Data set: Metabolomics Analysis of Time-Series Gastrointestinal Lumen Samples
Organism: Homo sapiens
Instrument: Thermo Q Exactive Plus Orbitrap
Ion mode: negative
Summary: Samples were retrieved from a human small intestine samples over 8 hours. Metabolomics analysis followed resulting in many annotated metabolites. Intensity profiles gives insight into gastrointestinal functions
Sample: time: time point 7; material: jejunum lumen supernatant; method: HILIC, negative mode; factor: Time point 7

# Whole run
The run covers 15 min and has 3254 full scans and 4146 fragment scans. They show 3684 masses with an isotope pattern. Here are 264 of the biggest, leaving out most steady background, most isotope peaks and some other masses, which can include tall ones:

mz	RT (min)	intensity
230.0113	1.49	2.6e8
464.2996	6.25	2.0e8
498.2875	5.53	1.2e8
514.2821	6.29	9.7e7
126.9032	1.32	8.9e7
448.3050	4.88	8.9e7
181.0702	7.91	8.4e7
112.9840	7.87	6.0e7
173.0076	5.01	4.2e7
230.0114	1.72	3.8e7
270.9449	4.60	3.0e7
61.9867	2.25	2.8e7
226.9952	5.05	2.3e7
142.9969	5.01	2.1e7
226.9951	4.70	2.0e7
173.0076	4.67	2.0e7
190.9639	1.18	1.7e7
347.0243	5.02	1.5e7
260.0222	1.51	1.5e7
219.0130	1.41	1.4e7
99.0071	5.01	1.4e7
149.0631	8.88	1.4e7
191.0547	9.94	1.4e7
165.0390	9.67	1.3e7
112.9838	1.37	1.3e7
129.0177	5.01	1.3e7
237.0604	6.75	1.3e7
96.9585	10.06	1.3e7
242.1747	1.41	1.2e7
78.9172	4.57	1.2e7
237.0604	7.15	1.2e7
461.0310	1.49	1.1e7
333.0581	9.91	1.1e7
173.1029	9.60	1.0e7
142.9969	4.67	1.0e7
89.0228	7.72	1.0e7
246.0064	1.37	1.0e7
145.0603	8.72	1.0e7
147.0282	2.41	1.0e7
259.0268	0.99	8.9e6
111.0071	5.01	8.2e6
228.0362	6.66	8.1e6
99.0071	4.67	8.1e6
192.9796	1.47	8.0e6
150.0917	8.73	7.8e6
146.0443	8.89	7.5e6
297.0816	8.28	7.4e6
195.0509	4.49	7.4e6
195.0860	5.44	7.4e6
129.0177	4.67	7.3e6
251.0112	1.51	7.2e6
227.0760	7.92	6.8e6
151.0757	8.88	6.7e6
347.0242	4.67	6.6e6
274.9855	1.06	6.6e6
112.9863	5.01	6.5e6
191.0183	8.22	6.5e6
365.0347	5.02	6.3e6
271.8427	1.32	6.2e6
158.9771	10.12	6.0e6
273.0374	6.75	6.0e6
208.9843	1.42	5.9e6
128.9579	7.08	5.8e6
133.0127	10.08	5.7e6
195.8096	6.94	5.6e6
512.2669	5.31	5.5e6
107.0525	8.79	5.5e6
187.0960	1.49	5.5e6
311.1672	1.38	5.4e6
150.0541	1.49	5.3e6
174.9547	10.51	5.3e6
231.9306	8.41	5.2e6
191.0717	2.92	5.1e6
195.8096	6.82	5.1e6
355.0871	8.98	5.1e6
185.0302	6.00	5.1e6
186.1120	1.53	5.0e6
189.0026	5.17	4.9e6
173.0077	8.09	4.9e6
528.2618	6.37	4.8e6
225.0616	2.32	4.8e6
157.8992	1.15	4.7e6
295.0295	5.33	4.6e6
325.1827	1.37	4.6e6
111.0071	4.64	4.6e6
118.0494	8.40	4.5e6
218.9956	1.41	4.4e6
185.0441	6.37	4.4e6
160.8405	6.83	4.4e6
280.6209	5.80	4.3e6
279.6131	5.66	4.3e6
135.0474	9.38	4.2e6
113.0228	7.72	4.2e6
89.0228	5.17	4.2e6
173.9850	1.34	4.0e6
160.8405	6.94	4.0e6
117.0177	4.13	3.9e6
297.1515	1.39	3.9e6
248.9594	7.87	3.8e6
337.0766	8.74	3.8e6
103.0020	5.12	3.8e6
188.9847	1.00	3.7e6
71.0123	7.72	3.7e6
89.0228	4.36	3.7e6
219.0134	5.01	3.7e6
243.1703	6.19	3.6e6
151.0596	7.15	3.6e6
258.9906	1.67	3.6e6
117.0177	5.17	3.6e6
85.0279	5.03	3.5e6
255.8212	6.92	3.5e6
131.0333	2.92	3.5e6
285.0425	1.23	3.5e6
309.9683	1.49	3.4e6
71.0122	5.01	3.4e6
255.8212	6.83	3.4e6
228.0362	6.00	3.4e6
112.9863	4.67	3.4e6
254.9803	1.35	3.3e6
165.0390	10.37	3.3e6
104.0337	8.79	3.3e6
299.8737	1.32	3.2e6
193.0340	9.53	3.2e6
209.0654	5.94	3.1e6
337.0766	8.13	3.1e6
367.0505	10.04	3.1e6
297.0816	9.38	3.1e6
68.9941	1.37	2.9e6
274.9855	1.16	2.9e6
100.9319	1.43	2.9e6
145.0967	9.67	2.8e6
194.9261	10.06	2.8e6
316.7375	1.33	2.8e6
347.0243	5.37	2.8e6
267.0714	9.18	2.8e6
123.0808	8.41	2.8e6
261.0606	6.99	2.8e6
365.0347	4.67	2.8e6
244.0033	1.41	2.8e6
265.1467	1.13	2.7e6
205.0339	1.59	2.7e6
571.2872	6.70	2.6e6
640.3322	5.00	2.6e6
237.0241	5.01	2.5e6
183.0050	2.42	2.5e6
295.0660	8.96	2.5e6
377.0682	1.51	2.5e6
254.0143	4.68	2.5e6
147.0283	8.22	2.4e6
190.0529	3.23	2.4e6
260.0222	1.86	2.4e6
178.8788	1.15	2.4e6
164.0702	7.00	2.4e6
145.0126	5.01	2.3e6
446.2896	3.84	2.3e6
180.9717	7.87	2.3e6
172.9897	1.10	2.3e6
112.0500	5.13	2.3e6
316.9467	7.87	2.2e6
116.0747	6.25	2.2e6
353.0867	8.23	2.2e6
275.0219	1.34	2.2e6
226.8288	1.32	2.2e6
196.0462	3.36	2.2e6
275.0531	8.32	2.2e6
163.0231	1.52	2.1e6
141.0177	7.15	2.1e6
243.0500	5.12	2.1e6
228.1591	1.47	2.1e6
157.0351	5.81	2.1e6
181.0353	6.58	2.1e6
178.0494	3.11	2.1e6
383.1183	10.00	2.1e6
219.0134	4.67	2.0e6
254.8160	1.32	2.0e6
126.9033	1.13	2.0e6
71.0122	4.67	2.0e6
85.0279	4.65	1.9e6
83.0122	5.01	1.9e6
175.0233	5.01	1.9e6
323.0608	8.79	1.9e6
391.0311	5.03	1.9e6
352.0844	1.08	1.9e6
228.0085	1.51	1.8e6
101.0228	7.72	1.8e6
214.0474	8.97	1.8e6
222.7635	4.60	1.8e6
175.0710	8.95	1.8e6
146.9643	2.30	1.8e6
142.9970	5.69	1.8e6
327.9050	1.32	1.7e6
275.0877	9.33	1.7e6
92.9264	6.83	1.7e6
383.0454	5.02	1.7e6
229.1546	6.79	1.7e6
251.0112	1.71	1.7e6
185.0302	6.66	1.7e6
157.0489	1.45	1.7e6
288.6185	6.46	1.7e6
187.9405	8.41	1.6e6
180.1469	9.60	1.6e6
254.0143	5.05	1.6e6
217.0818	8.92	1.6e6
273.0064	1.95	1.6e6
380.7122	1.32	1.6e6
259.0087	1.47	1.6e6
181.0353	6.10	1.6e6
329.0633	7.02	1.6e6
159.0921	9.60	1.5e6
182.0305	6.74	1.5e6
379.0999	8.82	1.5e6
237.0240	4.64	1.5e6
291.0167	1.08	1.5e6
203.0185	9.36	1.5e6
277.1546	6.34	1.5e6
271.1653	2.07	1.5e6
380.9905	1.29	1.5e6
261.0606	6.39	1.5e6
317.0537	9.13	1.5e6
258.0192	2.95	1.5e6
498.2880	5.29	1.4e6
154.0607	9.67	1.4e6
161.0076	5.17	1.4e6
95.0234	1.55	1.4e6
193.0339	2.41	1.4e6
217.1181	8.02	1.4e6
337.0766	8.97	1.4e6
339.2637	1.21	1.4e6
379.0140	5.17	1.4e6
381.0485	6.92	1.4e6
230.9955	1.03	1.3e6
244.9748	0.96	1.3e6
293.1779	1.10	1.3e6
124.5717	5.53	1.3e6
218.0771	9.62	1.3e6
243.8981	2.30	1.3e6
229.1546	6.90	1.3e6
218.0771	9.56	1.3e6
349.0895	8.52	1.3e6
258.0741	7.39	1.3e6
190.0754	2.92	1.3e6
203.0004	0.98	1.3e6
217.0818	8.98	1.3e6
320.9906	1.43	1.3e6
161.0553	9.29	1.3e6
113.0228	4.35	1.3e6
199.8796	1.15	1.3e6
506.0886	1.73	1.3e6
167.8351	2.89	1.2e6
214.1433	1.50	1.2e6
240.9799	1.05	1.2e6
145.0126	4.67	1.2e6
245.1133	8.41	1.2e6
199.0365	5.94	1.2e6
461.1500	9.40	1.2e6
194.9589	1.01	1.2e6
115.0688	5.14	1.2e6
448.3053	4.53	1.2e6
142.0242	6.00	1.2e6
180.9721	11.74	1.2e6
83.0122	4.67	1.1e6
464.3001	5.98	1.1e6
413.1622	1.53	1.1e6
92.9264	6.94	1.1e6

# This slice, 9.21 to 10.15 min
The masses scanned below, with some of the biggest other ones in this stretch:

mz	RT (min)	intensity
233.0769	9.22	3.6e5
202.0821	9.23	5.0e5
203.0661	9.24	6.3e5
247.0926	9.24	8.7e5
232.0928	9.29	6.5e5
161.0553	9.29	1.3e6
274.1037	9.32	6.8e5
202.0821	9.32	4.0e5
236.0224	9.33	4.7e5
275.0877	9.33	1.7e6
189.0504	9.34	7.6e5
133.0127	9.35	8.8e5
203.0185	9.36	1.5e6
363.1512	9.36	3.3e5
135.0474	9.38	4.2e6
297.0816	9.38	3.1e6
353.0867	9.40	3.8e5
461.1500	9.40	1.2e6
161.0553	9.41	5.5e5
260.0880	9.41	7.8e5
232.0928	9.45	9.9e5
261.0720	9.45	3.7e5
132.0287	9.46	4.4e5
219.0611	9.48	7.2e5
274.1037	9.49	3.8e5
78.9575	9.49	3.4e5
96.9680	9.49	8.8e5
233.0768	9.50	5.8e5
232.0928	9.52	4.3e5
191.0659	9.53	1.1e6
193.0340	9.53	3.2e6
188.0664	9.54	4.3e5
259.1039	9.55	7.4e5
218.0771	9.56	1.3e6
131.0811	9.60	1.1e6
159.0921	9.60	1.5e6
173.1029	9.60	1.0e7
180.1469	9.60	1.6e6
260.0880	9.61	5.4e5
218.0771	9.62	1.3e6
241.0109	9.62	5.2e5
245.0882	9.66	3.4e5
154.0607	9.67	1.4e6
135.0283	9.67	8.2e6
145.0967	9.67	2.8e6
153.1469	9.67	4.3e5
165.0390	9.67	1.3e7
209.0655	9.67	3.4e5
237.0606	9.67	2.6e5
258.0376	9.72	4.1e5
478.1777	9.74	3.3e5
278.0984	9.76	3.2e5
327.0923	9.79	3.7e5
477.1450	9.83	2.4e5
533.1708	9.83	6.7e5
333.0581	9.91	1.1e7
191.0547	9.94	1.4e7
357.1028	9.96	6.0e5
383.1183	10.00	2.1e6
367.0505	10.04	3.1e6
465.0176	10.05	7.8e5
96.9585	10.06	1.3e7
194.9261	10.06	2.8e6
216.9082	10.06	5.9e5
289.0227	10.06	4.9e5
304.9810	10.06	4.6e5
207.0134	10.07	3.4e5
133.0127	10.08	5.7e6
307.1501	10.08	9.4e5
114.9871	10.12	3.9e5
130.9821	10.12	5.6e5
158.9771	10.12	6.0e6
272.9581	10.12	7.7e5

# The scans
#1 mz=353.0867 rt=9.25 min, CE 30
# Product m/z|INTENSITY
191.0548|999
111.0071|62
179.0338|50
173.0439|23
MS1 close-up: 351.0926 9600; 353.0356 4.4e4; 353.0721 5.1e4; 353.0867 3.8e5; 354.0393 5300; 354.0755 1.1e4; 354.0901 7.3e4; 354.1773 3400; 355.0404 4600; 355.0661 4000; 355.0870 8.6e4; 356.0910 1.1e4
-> Likely Chlorogenic Acid, O=C(C=Cc1ccc(O)c(O)c1)OC1CC(O)(C(=O)O)CC(O)C1O (C16H18O9, [M-H]-). Likely class: Organooxygen compounds.
Peak formulas, by exact mass:
- m/z 111.0071 C5H3O3-
- m/z 179.0338 C9H7O4- caffeate
- m/z 191.0548 C7H11O6- quinate
Possible structures for C16H18O9 [M-H]- (probability):
- Chlorogenic Acid, O=C(C=Cc1ccc(O)c(O)c1)OC1CC(O)(C(=O)O)CC(O)C1O, p=0.89
- something else, p=0.11

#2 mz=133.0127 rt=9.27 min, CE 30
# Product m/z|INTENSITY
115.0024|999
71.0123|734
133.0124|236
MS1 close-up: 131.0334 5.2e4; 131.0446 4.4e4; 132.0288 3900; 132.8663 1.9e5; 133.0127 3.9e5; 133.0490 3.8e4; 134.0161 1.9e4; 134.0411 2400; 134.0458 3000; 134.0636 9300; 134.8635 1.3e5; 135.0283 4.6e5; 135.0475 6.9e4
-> Ion formula C4H5O5-; adduct and structure open.
Peak formulas, by exact mass:
- m/z 71.0123 C3H3O2- (loss of CH2O3)
- m/z 115.0024 C4H3O4- (loss of H2O)
- m/z 133.0124 precursor

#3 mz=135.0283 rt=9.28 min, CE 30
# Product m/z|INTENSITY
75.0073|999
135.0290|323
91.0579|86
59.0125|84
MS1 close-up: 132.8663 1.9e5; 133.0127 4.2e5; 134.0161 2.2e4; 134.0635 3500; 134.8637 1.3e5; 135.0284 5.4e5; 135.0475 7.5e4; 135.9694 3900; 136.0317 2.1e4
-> Ion formula C4H7O5-; adduct and structure open.
Peak formulas, by exact mass:
- m/z 59.0125 C2H3O2- (loss of C2H4O3)
- m/z 75.0073 C2H3O3- (loss of C2H4O2)
- m/z 135.0290 precursor

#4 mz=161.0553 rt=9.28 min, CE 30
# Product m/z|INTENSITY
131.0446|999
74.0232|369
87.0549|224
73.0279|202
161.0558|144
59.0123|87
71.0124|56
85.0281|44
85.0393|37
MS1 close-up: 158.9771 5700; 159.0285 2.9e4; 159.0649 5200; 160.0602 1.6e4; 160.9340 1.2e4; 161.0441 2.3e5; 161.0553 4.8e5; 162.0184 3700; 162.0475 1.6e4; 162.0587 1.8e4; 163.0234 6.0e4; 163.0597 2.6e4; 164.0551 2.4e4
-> [M-H]-, C5H10N2O4, NC(CO)C(=O)NCC(=O)O, Serylglycine [level 2] Regioisomers cannot be ruled out by MS2.
Peak formulas, by exact mass:
- m/z 74.0232 C2H4NO2- glycinate
- m/z 85.0393 C3H5N2O- (loss of C2H4O3)
- m/z 87.0549 C3H7N2O- (loss of C2H2O3)
- m/z 131.0446 C4H7N2O3- (loss of CH2O)
- m/z 161.0558 precursor

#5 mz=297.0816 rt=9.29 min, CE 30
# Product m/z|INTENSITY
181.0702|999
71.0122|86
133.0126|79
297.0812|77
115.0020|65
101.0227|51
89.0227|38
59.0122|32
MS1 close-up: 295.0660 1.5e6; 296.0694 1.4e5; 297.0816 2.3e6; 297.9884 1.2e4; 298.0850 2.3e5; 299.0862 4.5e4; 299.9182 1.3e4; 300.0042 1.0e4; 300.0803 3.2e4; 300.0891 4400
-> Likely formula C10H18O10 ([M-H]-, ion C10H17O10-).
Peak formulas, by exact mass:
- m/z 71.0122 C3H3O2-
- m/z 101.0227 C4H5O3- (loss of C6H12O7)
- m/z 115.0020 C4H3O4- (loss of C6H14O6)
- m/z 133.0126 C4H5O5- (loss of C6H12O5)
- m/z 181.0702 C6H13O6- (loss of C4H4O4)
- m/z 297.0812 precursor
Possible structures for C10H18O10 [M-H]- (probability):
- O=C(O)CC(OCC(O)C(O)C(O)C(O)CO)C(=O)O, p=0.25
- O=C(O)CC(O)C(=O)OCC(O)C(O)C(O)C(O)CO, p=0.22
- O=C(CC(O)C(=O)O)OCC(O)C(O)C(O)C(O)CO, p=0.11
- something else, p=0.42

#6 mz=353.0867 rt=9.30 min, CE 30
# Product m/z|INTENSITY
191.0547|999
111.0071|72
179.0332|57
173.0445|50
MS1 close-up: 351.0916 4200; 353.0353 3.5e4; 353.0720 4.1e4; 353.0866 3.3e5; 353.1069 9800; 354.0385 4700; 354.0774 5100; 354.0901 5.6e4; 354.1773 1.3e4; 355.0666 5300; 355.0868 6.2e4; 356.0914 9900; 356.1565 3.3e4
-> Likely Chlorogenic Acid, O=C(C=Cc1ccc(O)c(O)c1)OC1CC(O)(C(=O)O)CC(O)C1O (C16H18O9, [M-H]-).
Peak formulas, by exact mass:
- m/z 111.0071 C5H3O3-
- m/z 173.0445 C7H9O5- (piece *C1CC(O)(C(=O)O)CC(O)C1O)
- m/z 179.0332 C9H7O4- caffeate
- m/z 191.0547 C7H11O6- quinate
Possible structures for C16H18O9 [M-H]- (probability):
- Chlorogenic Acid, O=C(C=Cc1ccc(O)c(O)c1)OC1CC(O)(C(=O)O)CC(O)C1O, p=0.88
- something else, p=0.12

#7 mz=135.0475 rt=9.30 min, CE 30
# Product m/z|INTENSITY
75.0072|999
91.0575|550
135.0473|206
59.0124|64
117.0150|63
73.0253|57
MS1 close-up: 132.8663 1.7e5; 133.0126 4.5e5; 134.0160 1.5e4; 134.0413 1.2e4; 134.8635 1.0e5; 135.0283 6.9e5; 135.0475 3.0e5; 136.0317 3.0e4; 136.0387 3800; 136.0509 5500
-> Precursor loses CO2 to 91.0575. Fragments with one fitting formula: 59.0124 C2H3O2-. No confident formula. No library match. The spectrum may be mixed.

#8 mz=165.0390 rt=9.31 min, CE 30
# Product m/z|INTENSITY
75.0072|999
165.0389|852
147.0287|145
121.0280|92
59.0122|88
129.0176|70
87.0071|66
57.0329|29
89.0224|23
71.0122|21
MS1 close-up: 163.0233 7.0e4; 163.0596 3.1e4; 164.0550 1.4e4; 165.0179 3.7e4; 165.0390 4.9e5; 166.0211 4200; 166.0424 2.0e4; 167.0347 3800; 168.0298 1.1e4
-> Likely Xylonic acid, O=C(O)C(O)C(O)C(O)CO (C5H10O6, [M-H]-).
Peak formulas, by exact mass:
- m/z 59.0122 C2H3O2- acetate or sugar cross-ring ion
- m/z 75.0072 C2H3O3- (loss of C3H6O3)
- m/z 87.0071 C3H3O3- (loss of C2H6O3)
- m/z 129.0176 C5H5O4- (loss of 2 H2O)
- m/z 147.0287 C5H7O5- (loss of H2O)
- m/z 165.0389 precursor
Possible structures for C5H10O6 [M-H]- (probability):
- Xylonic acid, O=C(O)C(O)C(O)C(O)CO, p=0.77
- something else, p=0.23

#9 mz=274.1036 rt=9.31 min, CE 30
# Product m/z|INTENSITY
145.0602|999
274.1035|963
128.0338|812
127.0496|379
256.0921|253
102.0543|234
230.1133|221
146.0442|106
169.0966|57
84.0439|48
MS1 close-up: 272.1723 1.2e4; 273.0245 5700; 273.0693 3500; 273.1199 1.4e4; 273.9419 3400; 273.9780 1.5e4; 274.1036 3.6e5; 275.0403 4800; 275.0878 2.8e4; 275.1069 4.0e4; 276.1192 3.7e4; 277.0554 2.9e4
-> Ion formula C10H16N3O6-; adduct and structure open.
Peak formulas, by exact mass:
- m/z 84.0439 C4H6NO- (loss of C6H10N2O5)
- m/z 102.0543 C4H8NO2- (loss of C6H8N2O4)
- m/z 127.0496 C5H7N2O2- (loss of C5H9NO4)
- m/z 128.0338 C5H6NO3- (loss of C5H10N2O3)
- m/z 145.0602 C5H9N2O3- (loss of C5H7NO3)
- m/z 146.0442 C5H8NO4- (loss of C5H8N2O2)
- m/z 169.0966 C8H13N2O2- (loss of C2H3NO4)
- m/z 230.1133 C9H16N3O4- (loss of CO2)
- m/z 256.0921 C10H14N3O5- (loss of H2O)
- m/z 274.1035 precursor

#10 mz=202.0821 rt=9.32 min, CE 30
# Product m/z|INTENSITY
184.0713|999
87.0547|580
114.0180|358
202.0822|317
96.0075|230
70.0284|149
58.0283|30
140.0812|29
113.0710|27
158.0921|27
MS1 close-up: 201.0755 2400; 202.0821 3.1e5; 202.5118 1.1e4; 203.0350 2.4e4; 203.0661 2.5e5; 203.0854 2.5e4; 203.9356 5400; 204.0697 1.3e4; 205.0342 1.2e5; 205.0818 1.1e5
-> Ion formula C7H12N3O4-; adduct and structure open.
Peak formulas, by exact mass:
- m/z 70.0284 C3H4NO- (loss of C4H8N2O3)
- m/z 87.0547 C3H7N2O- (loss of C4H5NO3)
- m/z 96.0075 C4H2NO2- (loss of C3H10N2O2)
- m/z 114.0180 C4H4NO3- (loss of C3H8N2O)
- m/z 184.0713 C7H10N3O3- (loss of H2O)
- m/z 202.0822 precursor

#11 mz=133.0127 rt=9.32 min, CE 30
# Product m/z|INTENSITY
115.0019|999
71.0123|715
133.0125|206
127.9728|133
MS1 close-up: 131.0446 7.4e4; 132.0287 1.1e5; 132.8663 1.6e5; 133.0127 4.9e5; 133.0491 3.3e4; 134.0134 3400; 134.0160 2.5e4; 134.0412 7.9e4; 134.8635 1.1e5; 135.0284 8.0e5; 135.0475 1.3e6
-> Ion formula C4H5O5-; adduct and structure open.
Peak formulas, by exact mass:
- m/z 71.0123 C3H3O2- (loss of CH2O3)
- m/z 115.0019 C4H3O4- (loss of H2O)
- m/z 133.0125 precursor

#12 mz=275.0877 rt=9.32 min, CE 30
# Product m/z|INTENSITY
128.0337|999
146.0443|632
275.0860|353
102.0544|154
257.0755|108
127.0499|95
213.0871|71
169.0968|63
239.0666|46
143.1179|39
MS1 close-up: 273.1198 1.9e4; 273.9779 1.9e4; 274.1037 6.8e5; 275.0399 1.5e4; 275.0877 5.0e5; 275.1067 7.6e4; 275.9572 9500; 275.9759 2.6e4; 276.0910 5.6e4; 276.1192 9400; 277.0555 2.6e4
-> Ion formula C10H15N2O7-; adduct and structure open. Likely class: Carboxylic acids and derivatives.
Peak formulas, by exact mass:
- m/z 102.0544 C4H8NO2- (loss of C6H7NO5)
- m/z 127.0499 C5H7N2O2- (loss of C5H8O5)
- m/z 128.0337 C5H6NO3- (loss of C5H9NO4)
- m/z 146.0443 C5H8NO4- (loss of C5H7NO3)
- m/z 169.0968 C8H13N2O2- (loss of C2H2O5)
- m/z 213.0871 C9H13N2O4- (loss of CH2O3)
- m/z 239.0666 C10H11N2O5- (loss of 2 H2O)
- m/z 257.0755 C10H13N2O6- (loss of H2O)
- m/z 275.0860 precursor

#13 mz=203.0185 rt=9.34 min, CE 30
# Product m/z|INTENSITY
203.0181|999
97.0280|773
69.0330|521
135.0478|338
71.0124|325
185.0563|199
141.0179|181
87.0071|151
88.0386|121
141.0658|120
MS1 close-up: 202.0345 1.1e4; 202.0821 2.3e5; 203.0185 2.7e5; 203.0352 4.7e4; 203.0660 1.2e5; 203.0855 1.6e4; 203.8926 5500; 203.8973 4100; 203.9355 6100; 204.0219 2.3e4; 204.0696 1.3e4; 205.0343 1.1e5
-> Likely formula C7H8O7 ([M-H]-, ion C7H7O7-).
Peak formulas, by exact mass:
- m/z 69.0330 C4H5O- (loss of C3H2O6)
- m/z 71.0124 C3H3O2- (loss of C4H4O5)
- m/z 87.0071 C3H3O3- (loss of C4H4O4)
- m/z 97.0280 C5H5O2- (loss of C2H2O5)
- m/z 141.0179 C6H5O4- (loss of CH2O3)
- m/z 203.0181 precursor
Possible structures for C7H8O7 [M-H]- (probability):
- O=C(O)CC(O)C1OC(=O)C(O)=C1O, p=0.24
- Daucic acid, O=C(O)C1=CC(O)C(O)C(C(=O)O)O1, p=0.12
- something else, p=0.64

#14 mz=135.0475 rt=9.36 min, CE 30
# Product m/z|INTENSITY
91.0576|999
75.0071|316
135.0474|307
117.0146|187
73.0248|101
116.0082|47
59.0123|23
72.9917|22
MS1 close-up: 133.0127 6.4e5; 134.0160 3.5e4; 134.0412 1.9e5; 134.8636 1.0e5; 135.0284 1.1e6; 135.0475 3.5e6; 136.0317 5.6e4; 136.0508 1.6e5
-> Precursor loses CO2 to 91.0576. No confident formula. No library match.

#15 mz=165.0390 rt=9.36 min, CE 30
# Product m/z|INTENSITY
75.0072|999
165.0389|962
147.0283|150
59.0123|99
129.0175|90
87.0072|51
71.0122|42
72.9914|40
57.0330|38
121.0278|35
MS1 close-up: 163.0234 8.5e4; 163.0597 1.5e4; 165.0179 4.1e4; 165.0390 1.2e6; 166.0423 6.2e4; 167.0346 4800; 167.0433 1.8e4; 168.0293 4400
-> Likely Xylonic acid, O=C(O)C(O)C(O)C(O)CO (C5H10O6, [M-H]-). Likely class: Organooxygen compounds.
Peak formulas, by exact mass:
- m/z 59.0123 C2H3O2- acetate or sugar cross-ring ion
- m/z 71.0122 C3H3O2- (loss of C2H6O4)
- m/z 72.9914 C2HO3- (loss of C3H8O3)
- m/z 75.0072 C2H3O3- (loss of C3H6O3)
- m/z 87.0072 C3H3O3- (loss of C2H6O3)
- m/z 129.0175 C5H5O4- (loss of 2 H2O)
- m/z 147.0283 C5H7O5- (loss of H2O)
- m/z 165.0389 precursor
Possible structures for C5H10O6 [M-H]- (probability):
- Xylonic acid, O=C(O)C(O)C(O)C(O)CO, p=0.78
- something else, p=0.22

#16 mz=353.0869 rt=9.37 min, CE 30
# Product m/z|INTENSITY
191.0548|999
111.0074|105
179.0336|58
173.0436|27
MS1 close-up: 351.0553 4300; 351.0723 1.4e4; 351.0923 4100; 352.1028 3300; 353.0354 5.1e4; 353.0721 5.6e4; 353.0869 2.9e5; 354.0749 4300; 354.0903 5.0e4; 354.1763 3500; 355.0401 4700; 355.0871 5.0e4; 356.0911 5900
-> Likely Chlorogenic Acid, O=C(C=Cc1ccc(O)c(O)c1)OC1CC(O)(C(=O)O)CC(O)C1O (C16H18O9, [M-H]-). Likely class: Organooxygen compounds.
Peak formulas, by exact mass:
- m/z 111.0074 C5H3O3-
- m/z 179.0336 C9H7O4- caffeate
- m/z 191.0548 C7H11O6- quinate
Possible structures for C16H18O9 [M-H]- (probability):
- Chlorogenic Acid, O=C(C=Cc1ccc(O)c(O)c1)OC1CC(O)(C(=O)O)CC(O)C1O, p=0.88
- something else, p=0.12

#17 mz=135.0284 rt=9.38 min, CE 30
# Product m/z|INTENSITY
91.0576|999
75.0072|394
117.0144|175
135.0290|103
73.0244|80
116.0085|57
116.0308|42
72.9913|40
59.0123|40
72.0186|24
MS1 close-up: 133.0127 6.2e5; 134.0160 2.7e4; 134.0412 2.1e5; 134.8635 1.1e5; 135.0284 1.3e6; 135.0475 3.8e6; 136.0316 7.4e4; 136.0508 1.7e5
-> Ion formula C4H7O5-; adduct and structure open. The spectrum may be mixed.

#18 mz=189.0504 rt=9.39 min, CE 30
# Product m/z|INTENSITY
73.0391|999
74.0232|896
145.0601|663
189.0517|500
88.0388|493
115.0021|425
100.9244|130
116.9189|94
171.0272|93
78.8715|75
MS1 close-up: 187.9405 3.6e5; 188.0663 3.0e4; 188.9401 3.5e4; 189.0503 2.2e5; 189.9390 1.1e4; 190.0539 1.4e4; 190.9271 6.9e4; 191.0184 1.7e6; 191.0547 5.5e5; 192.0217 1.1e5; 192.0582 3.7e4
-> [M-H]- of C6H10N2O5; probably Glycyl-dl-aspartic acid, NCC(=O)NC(CC(=O)O)C(=O)O or a near isomer. Likely class: Carboxylic acids and derivatives.
Peak formulas, by exact mass:
- m/z 73.0391 C2H5N2O- (loss of C4H4O4)
- m/z 74.0232 C2H4NO2- (loss of C4H5NO3)
- m/z 88.0388 C3H6NO2- (loss of C3H3NO3)
- m/z 115.0021 C4H3O4- (loss of C2H6N2O)
- m/z 145.0601 C5H9N2O3- (loss of CO2)
- m/z 189.0517 precursor

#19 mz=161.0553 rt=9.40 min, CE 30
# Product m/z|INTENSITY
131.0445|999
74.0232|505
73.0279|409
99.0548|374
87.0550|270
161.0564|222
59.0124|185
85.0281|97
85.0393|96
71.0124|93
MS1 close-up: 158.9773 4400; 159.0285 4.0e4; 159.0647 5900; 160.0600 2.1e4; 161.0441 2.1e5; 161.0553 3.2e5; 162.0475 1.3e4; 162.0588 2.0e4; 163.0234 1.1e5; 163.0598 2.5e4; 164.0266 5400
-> Precursor loses CH2O to 131.0445, C2H2O3 to 87.0550. Fragments with one fitting formula: 87.0550 C3H7N2O-, 85.0393 C3H5N2O-, 74.0232 C2H4NO2-, 73.0279 C3H5O2-, 71.0124 C3H3O2-, 59.0124 C2H3O2-. Possible markers: 74.0232 (glycinate). No confident formula. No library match.

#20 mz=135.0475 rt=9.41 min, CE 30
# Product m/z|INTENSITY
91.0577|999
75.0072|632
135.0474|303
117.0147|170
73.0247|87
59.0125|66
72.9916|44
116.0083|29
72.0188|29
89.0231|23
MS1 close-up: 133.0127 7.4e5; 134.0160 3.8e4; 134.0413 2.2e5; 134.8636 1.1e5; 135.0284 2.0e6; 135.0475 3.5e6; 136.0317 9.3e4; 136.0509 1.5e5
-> Precursor loses CO2 to 91.0577. Fragments with one fitting formula: 59.0125 C2H3O2-. No confident formula. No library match.

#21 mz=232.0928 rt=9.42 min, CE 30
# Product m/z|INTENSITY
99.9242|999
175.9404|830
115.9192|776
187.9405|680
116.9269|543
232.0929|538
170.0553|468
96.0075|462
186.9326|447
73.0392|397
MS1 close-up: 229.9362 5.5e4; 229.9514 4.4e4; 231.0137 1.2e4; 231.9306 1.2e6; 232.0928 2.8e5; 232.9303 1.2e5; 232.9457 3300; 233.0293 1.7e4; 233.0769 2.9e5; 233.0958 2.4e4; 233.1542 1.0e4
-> Likely formula C8H15N3O5 ([M-H]-, ion C8H14N3O5-). Some main peaks are unassigned, so the spectrum may be mixed. The spectrum may be mixed.

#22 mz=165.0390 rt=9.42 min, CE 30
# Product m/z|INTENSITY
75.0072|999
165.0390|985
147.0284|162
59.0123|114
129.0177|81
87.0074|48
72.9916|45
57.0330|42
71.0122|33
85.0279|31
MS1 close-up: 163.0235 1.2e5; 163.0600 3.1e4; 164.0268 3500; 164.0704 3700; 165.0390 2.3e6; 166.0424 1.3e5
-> Likely Xylonic acid, O=C(O)C(O)C(O)C(O)CO (C5H10O6, [M-H]-). Likely class: Organooxygen compounds.
Peak formulas, by exact mass:
- m/z 57.0330 C3H5O- (loss of C2H4O5)
- m/z 59.0123 C2H3O2- acetate or sugar cross-ring ion
- m/z 72.9916 C2HO3- (loss of C3H8O3)
- m/z 75.0072 C2H3O3- (loss of C3H6O3)
- m/z 87.0074 C3H3O3- (loss of C2H6O3)
- m/z 129.0177 C5H5O4- (loss of 2 H2O)
- m/z 147.0284 C5H7O5- (loss of H2O)
- m/z 165.0390 precursor
Possible structures for C5H10O6 [M-H]- (probability):
- Xylonic acid, O=C(O)C(O)C(O)C(O)CO, p=0.78
- something else, p=0.22

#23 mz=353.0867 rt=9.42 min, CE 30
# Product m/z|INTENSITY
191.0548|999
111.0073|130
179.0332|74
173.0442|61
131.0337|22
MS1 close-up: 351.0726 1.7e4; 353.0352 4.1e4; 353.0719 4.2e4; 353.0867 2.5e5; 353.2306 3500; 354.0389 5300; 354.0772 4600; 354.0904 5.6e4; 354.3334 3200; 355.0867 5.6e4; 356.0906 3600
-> Likely Chlorogenic Acid, O=C(C=Cc1ccc(O)c(O)c1)OC1CC(O)(C(=O)O)CC(O)C1O (C16H18O9, [M-H]-). Likely class: Organooxygen compounds.
Peak formulas, by exact mass:
- m/z 111.0073 C5H3O3-
- m/z 173.0442 C7H9O5- (piece *C1CC(O)(C(=O)O)CC(O)C1O)
- m/z 179.0332 C9H7O4- caffeate
- m/z 191.0548 C7H11O6- quinate
Possible structures for C16H18O9 [M-H]- (probability):
- Chlorogenic Acid, O=C(C=Cc1ccc(O)c(O)c1)OC1CC(O)(C(=O)O)CC(O)C1O, p=0.87
- something else, p=0.13

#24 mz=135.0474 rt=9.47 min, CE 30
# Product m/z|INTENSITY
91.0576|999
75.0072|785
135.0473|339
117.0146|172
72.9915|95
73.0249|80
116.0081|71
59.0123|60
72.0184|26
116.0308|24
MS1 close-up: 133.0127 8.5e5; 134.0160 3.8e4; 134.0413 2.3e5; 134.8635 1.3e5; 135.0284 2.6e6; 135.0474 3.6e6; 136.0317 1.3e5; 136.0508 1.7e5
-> Precursor loses CO2 to 91.0576. Fragments with one fitting formula: 59.0123 C2H3O2-. No confident formula. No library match.

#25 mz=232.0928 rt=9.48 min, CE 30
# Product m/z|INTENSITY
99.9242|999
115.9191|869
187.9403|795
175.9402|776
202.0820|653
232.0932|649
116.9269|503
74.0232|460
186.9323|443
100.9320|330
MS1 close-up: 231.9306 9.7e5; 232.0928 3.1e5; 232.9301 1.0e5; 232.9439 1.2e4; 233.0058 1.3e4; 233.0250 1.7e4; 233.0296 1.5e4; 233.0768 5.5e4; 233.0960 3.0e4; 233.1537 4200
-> Likely formula C8H15N3O5 ([M-H]-, ion C8H14N3O5-). Some main peaks are unassigned, so the spectrum may be mixed. The spectrum may be mixed.

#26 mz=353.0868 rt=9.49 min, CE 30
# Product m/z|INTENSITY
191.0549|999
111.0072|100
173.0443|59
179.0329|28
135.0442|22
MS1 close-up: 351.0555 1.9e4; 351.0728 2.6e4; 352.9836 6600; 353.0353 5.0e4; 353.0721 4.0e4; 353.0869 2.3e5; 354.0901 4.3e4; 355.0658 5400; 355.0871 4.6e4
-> Likely Chlorogenic Acid, O=C(C=Cc1ccc(O)c(O)c1)OC1CC(O)(C(=O)O)CC(O)C1O (C16H18O9, [M-H]-). Likely class: Organooxygen compounds.
Peak formulas, by exact mass:
- m/z 111.0072 C5H3O3-
- m/z 173.0443 C7H9O5- (piece *C1CC(O)(C(=O)O)CC(O)C1O)
- m/z 191.0549 C7H11O6- quinate
Possible structures for C16H18O9 [M-H]- (probability):
- Chlorogenic Acid, O=C(C=Cc1ccc(O)c(O)c1)OC1CC(O)(C(=O)O)CC(O)C1O, p=0.88
- something else, p=0.12

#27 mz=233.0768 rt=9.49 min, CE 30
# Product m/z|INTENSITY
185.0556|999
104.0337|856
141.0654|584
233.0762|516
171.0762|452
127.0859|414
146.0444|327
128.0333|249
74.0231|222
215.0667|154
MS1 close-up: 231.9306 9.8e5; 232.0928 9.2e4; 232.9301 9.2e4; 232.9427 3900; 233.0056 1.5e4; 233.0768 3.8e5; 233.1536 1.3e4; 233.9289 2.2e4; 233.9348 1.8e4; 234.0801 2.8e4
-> Tentatively H-glu-ser-oh, NC(CCC(=O)O)C(=O)NC(CO)C(=O)O or a related isomer (C8H14N2O6, [M-H]-). Likely class: Carboxylic acids and derivatives.
Peak formulas, by exact mass:
- m/z 74.0231 C2H4NO2- (loss of C6H9NO4)
- m/z 104.0337 C3H6NO3- (loss of C5H7NO3)
- m/z 127.0859 C6H11N2O- (loss of C2H2O5)
- m/z 128.0333 C5H6NO3- (loss of C3H7NO3)
- m/z 141.0654 C6H9N2O2- (loss of C2H4O4)
- m/z 146.0444 C5H8NO4- (loss of C3H5NO2)
- m/z 171.0762 C7H11N2O3- (loss of CH2O3)
- m/z 185.0556 C7H9N2O4- (loss of CH4O2)
- m/z 215.0667 C8H11N2O5- (loss of H2O)
- m/z 233.0762 precursor

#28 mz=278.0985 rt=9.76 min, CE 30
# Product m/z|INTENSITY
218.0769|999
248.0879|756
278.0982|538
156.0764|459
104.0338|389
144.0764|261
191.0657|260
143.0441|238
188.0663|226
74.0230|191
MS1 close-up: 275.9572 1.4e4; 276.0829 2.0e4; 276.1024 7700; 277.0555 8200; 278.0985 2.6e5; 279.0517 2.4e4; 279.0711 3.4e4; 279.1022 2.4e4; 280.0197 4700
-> Tentatively Ser-Asn, NC(=O)CC(NC(=O)C(N)CO)C(=O)O or a related isomer (C7H13N3O5, [M+CH3COO]-). This ion alone may not settle the call.
Peak formulas, by exact mass:
- m/z 74.0230 C2H4NO2-
- m/z 104.0338 C3H6NO3- (loss of C6H10N2O4)
- m/z 143.0441 C5H7N2O3- (loss of C4H9NO4)
- m/z 144.0764 C5H10N3O2- (loss of C4H6O5)
- m/z 156.0764 C6H10N3O2- (loss of C3H6O5)
- m/z 188.0663 C6H10N3O4- (loss of C3H6O3)
- m/z 191.0657 C6H11N2O5- (loss of C3H5NO2)
- m/z 218.0769 C7H12N3O5- (loss of C2H4O2)
- m/z 248.0879 C8H14N3O6- (loss of CH2O)
- m/z 278.0982 precursor

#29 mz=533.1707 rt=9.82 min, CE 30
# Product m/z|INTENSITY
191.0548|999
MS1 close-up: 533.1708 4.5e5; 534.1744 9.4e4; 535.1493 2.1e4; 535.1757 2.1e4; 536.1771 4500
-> Best ion formula, uncertain: C19H33O17-. This scan alone may not settle the call.
Peak formulas, by exact mass:
- m/z 191.0548 C7H11O6-

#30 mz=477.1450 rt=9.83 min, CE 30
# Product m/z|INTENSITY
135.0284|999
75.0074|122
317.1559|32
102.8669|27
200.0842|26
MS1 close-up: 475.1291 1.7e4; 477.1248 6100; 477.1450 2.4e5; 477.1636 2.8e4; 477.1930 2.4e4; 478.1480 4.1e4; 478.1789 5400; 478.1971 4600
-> Fragments with one fitting formula: 75.0074 C2H3O3-. Formula candidates: C17H25N4O12-, score 0.21. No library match.

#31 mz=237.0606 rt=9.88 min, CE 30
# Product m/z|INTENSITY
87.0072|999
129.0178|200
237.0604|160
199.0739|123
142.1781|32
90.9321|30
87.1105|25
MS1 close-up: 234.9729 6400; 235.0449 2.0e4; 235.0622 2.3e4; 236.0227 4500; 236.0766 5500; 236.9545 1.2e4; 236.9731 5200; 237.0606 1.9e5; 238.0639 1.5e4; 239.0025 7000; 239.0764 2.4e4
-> Best ion formula, uncertain: C8H13O8-.
Peak formulas, by exact mass:
- m/z 87.0072 C3H3O3- (loss of C5H10O5)
- m/z 129.0178 C5H5O4- (loss of C3H8O4)
- m/z 237.0604 precursor

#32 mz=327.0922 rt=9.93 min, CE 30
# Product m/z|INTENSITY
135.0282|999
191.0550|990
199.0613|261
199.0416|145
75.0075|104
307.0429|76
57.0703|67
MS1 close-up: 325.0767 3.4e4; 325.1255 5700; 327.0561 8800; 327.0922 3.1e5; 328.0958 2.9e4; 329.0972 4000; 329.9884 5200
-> Fragments with one fitting formula: 75.0075 C2H3O3-, 57.0703 C4H9-. Formula candidates: C12H15N4O7-, score 0.15. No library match.

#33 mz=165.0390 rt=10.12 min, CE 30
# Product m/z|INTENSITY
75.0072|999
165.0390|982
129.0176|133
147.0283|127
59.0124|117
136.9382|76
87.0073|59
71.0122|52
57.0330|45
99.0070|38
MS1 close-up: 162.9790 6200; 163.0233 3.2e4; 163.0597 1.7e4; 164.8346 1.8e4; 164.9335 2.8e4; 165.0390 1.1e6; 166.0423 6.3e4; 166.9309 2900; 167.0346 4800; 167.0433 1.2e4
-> Likely Xylonic acid, O=C(O)C(O)C(O)C(O)CO (C5H10O6, [M-H]-). Likely class: Organooxygen compounds.
Peak formulas, by exact mass:
- m/z 57.0330 C3H5O- (loss of C2H4O5)
- m/z 59.0124 C2H3O2- acetate or sugar cross-ring ion
- m/z 71.0122 C3H3O2- (loss of C2H6O4)
- m/z 75.0072 C2H3O3- (loss of C3H6O3)
- m/z 87.0073 C3H3O3- (loss of C2H6O3)
- m/z 129.0176 C5H5O4- (loss of 2 H2O)
- m/z 147.0283 C5H7O5- (loss of H2O)
- m/z 165.0390 precursor
Possible structures for C5H10O6 [M-H]- (probability):
- Xylonic acid, O=C(O)C(O)C(O)C(O)CO, p=0.78
- something else, p=0.22

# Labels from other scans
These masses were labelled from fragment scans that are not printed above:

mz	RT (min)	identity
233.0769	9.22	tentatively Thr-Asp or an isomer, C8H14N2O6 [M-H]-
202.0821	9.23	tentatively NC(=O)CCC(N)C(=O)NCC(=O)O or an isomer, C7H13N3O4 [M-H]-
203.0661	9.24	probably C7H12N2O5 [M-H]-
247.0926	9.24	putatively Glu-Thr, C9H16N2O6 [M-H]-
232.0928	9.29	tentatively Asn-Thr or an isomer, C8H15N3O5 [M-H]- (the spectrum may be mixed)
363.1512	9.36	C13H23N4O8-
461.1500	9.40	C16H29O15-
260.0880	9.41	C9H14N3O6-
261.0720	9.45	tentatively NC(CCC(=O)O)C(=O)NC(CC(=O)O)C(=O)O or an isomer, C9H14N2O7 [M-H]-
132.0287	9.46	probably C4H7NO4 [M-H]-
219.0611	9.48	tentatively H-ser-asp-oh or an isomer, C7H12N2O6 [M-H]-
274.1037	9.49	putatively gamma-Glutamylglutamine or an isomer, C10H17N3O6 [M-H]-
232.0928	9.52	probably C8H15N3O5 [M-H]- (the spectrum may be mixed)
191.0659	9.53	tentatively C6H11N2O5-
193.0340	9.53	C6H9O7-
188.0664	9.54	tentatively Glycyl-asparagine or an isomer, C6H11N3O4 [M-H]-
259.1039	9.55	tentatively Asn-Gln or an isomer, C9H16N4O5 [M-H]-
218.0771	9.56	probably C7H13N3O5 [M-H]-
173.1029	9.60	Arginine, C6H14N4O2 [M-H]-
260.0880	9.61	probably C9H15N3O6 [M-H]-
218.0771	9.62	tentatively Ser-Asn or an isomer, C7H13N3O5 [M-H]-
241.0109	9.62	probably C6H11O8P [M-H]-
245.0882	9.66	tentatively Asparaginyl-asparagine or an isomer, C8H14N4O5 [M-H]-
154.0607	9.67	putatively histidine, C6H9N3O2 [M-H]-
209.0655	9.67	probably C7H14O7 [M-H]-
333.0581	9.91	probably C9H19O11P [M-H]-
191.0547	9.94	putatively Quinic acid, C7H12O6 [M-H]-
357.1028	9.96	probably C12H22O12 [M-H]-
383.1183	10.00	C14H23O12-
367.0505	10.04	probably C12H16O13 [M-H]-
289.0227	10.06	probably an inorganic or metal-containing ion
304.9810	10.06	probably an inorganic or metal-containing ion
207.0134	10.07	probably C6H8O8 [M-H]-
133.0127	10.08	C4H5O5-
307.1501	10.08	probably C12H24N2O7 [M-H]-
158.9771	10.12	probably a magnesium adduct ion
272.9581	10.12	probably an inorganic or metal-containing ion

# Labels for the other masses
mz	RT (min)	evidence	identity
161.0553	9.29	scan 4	putatively Serylglycine, C5H10N2O4 [M-H]-
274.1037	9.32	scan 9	C10H16N3O6-
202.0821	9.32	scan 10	C7H12N3O4-
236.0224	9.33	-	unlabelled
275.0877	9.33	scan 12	C10H15N2O7-
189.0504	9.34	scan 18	likely Glycyl-dl-aspartic acid or an isomer, C6H10N2O5 [M-H]-
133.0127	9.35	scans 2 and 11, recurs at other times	C4H5O5- (perhaps background, or a peak's tail)
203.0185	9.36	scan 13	probably C7H8O7 [M-H]-
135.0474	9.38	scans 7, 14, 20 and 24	unlabelled
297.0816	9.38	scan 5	probably C10H18O10 [M-H]-
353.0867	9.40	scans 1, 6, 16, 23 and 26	likely Chlorogenic Acid, C16H18O9 [M-H]-
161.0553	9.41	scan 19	unlabelled
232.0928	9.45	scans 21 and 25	probably C8H15N3O5 [M-H]- (the spectrum may be mixed)
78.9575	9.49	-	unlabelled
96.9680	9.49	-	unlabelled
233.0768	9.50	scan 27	tentatively H-glu-ser-oh or an isomer, C8H14N2O6 [M-H]-
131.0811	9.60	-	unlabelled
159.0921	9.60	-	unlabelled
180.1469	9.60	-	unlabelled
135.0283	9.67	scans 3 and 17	C4H7O5-
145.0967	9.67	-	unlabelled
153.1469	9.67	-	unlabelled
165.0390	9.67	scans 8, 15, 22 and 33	likely Xylonic acid, C5H10O6 [M-H]-
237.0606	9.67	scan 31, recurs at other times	tentatively C8H13O8- (perhaps background, or a peak's tail)
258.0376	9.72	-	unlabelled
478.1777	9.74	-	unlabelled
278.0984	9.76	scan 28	tentatively Ser-Asn or an isomer, C7H13N3O5 [M+CH3COO]-
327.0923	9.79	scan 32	unlabelled
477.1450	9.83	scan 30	unlabelled
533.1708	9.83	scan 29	tentatively C19H33O17-
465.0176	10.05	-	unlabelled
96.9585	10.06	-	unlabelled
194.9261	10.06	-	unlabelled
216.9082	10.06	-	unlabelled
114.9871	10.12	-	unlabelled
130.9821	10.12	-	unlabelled